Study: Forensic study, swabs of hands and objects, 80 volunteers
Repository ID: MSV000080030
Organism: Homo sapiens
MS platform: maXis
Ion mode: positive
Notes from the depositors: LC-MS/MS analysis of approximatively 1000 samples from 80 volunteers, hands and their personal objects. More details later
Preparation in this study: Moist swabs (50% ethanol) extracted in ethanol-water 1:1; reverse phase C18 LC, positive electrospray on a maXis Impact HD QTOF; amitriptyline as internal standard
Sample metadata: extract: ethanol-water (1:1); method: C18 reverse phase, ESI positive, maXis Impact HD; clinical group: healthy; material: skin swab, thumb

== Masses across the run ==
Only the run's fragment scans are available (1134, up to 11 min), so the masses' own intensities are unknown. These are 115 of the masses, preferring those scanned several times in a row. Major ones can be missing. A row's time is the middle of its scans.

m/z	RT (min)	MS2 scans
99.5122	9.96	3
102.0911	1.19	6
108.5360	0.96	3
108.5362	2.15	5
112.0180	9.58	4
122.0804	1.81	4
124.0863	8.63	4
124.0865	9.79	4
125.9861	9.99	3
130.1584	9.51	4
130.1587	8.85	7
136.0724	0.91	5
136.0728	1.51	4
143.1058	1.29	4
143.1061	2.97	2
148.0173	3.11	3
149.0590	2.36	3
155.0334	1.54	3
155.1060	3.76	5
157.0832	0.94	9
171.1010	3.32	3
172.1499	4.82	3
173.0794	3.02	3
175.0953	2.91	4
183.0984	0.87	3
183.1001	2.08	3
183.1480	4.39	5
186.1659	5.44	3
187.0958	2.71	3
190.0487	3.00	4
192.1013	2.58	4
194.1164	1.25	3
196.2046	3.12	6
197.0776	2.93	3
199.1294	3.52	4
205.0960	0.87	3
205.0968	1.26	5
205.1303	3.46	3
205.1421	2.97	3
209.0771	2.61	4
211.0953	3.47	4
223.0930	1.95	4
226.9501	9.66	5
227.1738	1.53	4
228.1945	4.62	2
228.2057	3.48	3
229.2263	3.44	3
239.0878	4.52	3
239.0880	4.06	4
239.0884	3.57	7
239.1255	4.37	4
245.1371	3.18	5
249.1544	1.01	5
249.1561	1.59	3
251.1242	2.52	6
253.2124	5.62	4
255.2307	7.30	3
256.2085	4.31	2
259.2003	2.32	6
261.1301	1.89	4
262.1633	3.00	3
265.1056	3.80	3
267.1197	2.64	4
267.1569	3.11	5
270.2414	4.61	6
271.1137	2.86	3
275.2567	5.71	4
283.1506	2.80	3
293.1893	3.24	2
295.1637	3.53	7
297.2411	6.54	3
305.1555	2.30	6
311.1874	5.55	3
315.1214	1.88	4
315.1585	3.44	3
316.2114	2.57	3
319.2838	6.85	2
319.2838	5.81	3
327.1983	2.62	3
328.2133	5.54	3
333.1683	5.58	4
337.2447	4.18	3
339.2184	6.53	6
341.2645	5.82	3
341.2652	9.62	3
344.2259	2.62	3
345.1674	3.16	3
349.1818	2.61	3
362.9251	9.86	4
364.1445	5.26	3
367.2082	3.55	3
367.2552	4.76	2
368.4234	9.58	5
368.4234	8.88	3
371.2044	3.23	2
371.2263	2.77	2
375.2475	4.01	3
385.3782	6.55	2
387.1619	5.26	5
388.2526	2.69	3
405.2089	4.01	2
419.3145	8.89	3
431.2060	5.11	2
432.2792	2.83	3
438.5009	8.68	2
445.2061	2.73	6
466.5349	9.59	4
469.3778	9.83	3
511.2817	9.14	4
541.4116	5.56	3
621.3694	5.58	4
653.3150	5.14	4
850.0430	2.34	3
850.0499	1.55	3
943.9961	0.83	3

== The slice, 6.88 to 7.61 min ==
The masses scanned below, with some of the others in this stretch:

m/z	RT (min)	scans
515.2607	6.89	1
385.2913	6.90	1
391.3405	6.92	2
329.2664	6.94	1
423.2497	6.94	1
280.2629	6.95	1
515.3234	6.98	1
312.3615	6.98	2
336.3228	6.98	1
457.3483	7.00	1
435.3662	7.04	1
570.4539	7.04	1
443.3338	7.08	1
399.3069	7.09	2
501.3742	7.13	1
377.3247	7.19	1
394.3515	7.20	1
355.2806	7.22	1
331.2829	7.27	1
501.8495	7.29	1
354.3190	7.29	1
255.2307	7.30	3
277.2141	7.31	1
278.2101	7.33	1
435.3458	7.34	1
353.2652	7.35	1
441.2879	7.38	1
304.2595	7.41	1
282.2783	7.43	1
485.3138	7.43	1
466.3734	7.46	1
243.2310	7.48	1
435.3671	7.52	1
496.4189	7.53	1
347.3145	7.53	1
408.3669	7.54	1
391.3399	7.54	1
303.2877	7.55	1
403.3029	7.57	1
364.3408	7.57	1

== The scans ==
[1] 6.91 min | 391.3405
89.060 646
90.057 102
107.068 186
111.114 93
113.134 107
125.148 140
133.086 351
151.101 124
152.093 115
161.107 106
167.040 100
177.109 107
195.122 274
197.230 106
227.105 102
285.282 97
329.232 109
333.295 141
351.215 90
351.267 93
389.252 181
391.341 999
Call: Tentative composition C22H47O5+.

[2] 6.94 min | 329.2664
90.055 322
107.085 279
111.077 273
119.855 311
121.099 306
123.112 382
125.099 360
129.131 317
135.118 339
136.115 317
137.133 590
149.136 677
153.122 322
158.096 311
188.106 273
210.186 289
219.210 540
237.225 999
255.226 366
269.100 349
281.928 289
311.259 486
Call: The ion is C19H37O4+. Much of the strong signal is not assigned to this ion.

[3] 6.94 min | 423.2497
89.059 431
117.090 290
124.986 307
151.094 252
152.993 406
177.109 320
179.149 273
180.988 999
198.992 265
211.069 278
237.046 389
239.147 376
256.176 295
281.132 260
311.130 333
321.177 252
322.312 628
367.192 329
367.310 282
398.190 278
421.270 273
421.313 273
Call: Tentative composition C20H40O7P+. Much of the strong signal is not assigned to this ion.

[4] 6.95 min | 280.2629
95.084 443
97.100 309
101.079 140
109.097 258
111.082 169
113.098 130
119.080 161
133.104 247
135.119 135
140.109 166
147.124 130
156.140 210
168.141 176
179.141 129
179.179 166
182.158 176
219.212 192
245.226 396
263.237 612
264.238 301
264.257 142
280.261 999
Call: A weak lead: FA 18:2 amide, C18H33NO, [M+H]+.

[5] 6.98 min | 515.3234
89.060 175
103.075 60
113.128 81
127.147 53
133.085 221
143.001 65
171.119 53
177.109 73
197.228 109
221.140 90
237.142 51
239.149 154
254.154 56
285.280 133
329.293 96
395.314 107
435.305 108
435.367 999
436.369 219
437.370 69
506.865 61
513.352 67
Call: Likely formula C24H50O9S ([M+H]+, ion C24H51O9S+). Confidence 0.74.
Candidates for C24H50O9S [M+H]+, with the chance of each:
- CCCCCCCCCCCCCCOCCOCCOCCOCCOCCOS(=O)(=O)O, p=45%
- CCCCCCCCCCOCCCOCCCOCCCOCCCOCCOS(=O)(=O)O, p=11%
- other, p=44%
Annotated peaks:
- 89.060 C4H9O2+
- 103.075 C5H11O2+
- 127.147 C9H19+
- 133.085 C6H13O3+
- 143.001 C2H7O5S+
- 171.119 C10H19S+
- 239.149 C10H23O6+
- 435.367 C24H51O6+ (SO3 lost)

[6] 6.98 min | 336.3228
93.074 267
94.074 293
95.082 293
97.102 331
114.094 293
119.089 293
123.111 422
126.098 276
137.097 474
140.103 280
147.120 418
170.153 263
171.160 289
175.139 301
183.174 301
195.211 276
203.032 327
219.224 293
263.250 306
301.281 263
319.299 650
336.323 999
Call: Tentative composition C22H42NO+. This scan alone may not settle the call. Much of the strong signal is not assigned to this ion.

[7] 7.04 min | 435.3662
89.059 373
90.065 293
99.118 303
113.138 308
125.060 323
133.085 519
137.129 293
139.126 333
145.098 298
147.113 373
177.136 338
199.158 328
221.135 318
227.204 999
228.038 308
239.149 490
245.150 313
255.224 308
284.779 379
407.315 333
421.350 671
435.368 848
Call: Tentative composition C24H51O6+. The call may need more than this one scan. Much of the strong signal is not assigned to this ion.

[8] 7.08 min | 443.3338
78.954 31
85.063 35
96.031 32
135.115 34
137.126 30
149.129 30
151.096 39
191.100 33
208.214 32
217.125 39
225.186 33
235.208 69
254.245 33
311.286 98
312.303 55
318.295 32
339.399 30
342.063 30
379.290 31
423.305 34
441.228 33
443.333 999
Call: Tentative composition C23H48NaO6+. Another ion of the same compound would help confirm this.

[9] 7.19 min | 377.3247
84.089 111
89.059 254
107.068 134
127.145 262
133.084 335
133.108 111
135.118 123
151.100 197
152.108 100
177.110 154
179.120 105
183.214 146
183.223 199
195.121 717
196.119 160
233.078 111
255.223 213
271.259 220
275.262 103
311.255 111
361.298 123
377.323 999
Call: Likely formula C21H44O5 ([M+H]+, ion C21H45O5+).

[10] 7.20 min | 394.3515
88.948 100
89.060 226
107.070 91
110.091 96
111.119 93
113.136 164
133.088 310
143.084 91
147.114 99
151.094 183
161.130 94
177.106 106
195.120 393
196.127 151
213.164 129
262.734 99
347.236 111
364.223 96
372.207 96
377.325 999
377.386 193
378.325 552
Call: Appears at about the same time as scan 9, and the two masses fit one molecule, C21H44O5, as [M+H]+ there and [M+NH4]+ here. So this ion is probably C21H48NO5+.

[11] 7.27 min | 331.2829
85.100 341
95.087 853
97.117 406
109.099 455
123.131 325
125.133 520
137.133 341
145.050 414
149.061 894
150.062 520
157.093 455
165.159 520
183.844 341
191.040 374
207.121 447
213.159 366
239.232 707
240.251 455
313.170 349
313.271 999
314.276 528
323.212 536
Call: The ion is C19H39O4+. Much of the strong signal is not assigned to this ion.

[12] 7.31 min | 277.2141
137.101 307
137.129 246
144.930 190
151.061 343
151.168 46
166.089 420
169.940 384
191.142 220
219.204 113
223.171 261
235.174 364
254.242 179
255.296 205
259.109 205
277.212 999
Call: The ion is C16H30NaO2+. Another ion of the same compound would help confirm this. Much of the strong signal is not assigned to this ion.

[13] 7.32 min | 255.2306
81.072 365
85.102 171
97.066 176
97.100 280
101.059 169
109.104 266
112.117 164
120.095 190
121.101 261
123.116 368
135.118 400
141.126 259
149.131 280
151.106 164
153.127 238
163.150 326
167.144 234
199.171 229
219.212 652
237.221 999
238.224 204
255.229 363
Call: The ion is C16H31O2+.

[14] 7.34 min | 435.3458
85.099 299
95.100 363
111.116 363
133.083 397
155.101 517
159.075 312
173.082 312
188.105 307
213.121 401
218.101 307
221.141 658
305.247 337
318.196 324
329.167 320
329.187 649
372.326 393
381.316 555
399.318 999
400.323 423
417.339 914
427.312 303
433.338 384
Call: Tentative composition C27H47O4+. Much of the strong signal is not assigned to this ion.

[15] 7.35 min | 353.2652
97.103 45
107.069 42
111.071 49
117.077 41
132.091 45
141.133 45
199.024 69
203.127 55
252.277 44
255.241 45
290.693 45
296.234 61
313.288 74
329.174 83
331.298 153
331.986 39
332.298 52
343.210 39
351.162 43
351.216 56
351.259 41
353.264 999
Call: The ion is C19H38NaO4+. Another ion of the same compound would help confirm this.

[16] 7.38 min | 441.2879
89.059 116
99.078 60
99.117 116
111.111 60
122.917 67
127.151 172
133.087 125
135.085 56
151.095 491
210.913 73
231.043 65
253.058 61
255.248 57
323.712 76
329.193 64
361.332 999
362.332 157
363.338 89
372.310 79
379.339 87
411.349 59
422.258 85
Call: Tentative composition C21H45O7S+. Confidence 0.57.
Candidates for C21H44O7S [M+H]+, with the chance of each:
- 2-[2-(2-pentadecoxyethoxy)ethoxy]ethyl hydrogen sulfate, CCCCCCCCCCCCCCCOCCOCCOCCOS(=O)(=O)O, p=38%
- CCCCCCC(CCCC)COCCOCCOCCOCCCS(=O)(=O)O, p=3%
- other, p=59%
Annotated peaks:
- 89.059 C4H9O2+
- 99.117 C7H15+
- 133.087 C6H13O3+
- 151.095 C6H15O4+
- 361.332 C21H45O4+ (SO3 lost)

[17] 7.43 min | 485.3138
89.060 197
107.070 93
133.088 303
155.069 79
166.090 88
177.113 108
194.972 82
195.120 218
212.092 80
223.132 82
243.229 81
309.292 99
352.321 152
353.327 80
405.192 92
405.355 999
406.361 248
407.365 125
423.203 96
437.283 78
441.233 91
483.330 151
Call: Likely formula C23H48O8S ([M+H]+, ion C23H49O8S+). Confidence 0.89. Likely class: Organic sulfuric acids and derivatives. This scan alone may not settle the call.
Candidates for C23H48O8S [M+H]+, with the chance of each:
- CCCCCCCCCCCCCCCOCCOCCOCCOCCOS(=O)(=O)O, p=42%
- other, p=58%
Annotated peaks:
- 89.060 C4H9O2+
- 107.070 C4H11O3+
- 155.069 C8H11O3+
- 195.120 C12H19S+
- 223.132 C13H19O3+
- 405.355 C23H49O5+ (SO3 lost)

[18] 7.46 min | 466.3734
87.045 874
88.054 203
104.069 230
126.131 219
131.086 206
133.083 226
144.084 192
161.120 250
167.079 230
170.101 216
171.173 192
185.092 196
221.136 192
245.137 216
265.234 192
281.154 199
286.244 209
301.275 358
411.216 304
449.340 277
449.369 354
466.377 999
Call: Low-mass fragments fit 131.086 C10H11+, 87.045 C4H7O2+. Formula candidates: C24H52NO7+, score 0.26. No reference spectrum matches.

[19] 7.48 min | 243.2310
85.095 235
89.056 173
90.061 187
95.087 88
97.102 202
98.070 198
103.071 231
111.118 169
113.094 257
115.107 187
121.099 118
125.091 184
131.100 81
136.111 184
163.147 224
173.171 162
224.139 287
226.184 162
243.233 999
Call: Likely formula C15H30O2 ([M+H]+, ion C15H31O2+). Much of the strong signal is not assigned to this ion.

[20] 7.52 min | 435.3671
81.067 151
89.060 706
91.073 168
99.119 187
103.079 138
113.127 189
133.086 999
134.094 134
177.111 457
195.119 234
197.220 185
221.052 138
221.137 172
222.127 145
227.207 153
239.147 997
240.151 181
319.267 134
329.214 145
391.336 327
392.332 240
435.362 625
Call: Low-mass fragments fit 133.086 C6H13O3+, 89.060 C4H9O2+. Formula candidates: C24H51O6+, score 0.26. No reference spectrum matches.

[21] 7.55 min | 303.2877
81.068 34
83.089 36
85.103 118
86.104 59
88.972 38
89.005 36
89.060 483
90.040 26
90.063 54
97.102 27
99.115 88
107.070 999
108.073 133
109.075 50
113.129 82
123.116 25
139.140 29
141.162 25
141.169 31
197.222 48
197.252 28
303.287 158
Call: Tentative composition C18H39O3+. This scan alone may not settle the call. Confidence 0.79.
Annotated peaks:
- 107.070 C4H11O3+ (C14H28 lost)
- 303.287 precursor

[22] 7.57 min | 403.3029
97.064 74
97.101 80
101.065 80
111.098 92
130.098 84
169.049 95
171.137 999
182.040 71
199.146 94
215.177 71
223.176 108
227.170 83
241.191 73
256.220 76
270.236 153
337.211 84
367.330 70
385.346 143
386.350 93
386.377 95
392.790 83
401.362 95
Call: [M+H]+ of C22H42O6; a weak lead is Triethylene glycol bis(2-ethylhexanoate), CCCCC(CC)C(=O)OCCOCCOCCOC(=O)C(CC)CCCC or something close to it. This scan alone may not settle the call. Confidence 0.54.
Candidates for C22H42O6 [M+H]+, with the chance of each:
- Triethylene glycol bis(2-ethylhexanoate), CCCCC(CC)C(=O)OCCOCCOCCOC(=O)C(CC)CCCC, p=12%
- other, p=88%
Annotated peaks:
- 97.064 C6H9O+
- 97.101 C7H13+
- 169.049 C8H9O4+
- 171.137 C10H19O2+
- 199.146 C15H19+

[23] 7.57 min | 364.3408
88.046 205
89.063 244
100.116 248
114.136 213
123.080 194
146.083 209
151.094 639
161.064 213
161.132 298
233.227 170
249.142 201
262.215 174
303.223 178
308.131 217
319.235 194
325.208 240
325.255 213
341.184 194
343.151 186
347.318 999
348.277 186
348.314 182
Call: Tentative composition C20H46NO4+. This scan alone may not settle the call. Much of the strong signal is not assigned to this ion.

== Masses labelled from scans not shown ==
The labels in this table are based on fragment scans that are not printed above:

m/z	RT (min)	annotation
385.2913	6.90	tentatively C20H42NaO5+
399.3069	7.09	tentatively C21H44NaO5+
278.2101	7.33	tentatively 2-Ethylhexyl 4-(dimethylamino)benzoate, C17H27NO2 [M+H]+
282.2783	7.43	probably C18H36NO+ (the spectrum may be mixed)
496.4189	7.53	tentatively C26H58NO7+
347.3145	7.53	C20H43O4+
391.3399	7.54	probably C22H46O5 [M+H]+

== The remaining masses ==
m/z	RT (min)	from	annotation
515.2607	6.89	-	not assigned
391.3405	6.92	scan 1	tentatively C22H47O5+
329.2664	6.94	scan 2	probably C19H37O4+ (the spectrum may be mixed)
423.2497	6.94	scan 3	tentatively C20H40O7P+ (the spectrum may be mixed)
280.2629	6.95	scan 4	tentatively FA 18:2 amide, C18H33NO [M+H]+
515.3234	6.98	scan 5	probably C24H50O9S [M+H]+
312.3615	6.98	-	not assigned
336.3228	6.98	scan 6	tentatively C22H42NO+ (the spectrum may be mixed)
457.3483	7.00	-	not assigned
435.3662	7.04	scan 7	tentatively C24H51O6+ (the spectrum may be mixed)
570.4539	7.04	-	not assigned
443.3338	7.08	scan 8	tentatively C23H48NaO6+
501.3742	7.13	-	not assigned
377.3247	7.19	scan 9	probably C21H44O5 [M+H]+
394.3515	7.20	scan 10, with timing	probably [M+NH4]+ of the molecule that gives 377.3247 (C21H44O5)
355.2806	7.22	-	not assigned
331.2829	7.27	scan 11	probably C19H39O4+ (the spectrum may be mixed)
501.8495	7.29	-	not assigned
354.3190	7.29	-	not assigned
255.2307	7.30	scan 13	probably C16H31O2+
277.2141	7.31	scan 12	probably C16H30NaO2+ (the spectrum may be mixed)
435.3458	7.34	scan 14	tentatively C27H47O4+ (the spectrum may be mixed)
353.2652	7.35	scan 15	probably C19H38NaO4+
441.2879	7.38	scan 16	tentatively C21H45O7S+
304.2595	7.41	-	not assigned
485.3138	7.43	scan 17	probably C23H48O8S [M+H]+
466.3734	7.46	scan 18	not assigned
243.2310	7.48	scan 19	probably C15H30O2 [M+H]+ (the spectrum may be mixed)
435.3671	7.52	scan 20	not assigned
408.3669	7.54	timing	probably [M+NH4]+ of the molecule that gives 391.3399 (C22H46O5)
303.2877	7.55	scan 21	tentatively C18H39O3+
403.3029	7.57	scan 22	tentatively Triethylene glycol bis(2-ethylhexanoate) or an isomer, C22H42O6 [M+H]+, usually a lab contaminant
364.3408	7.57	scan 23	tentatively C20H46NO4+ (the spectrum may be mixed)

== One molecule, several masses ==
- At 7.19 min, 2 masses probably come from one molecule, C21H44O5: 377.3247 [M+H]+ and 394.3515 [M+NH4]+.
- At 7.54 min, 2 masses probably come from one molecule, C22H46O5: 391.3399 [M+H]+ and 408.3669 [M+NH4]+.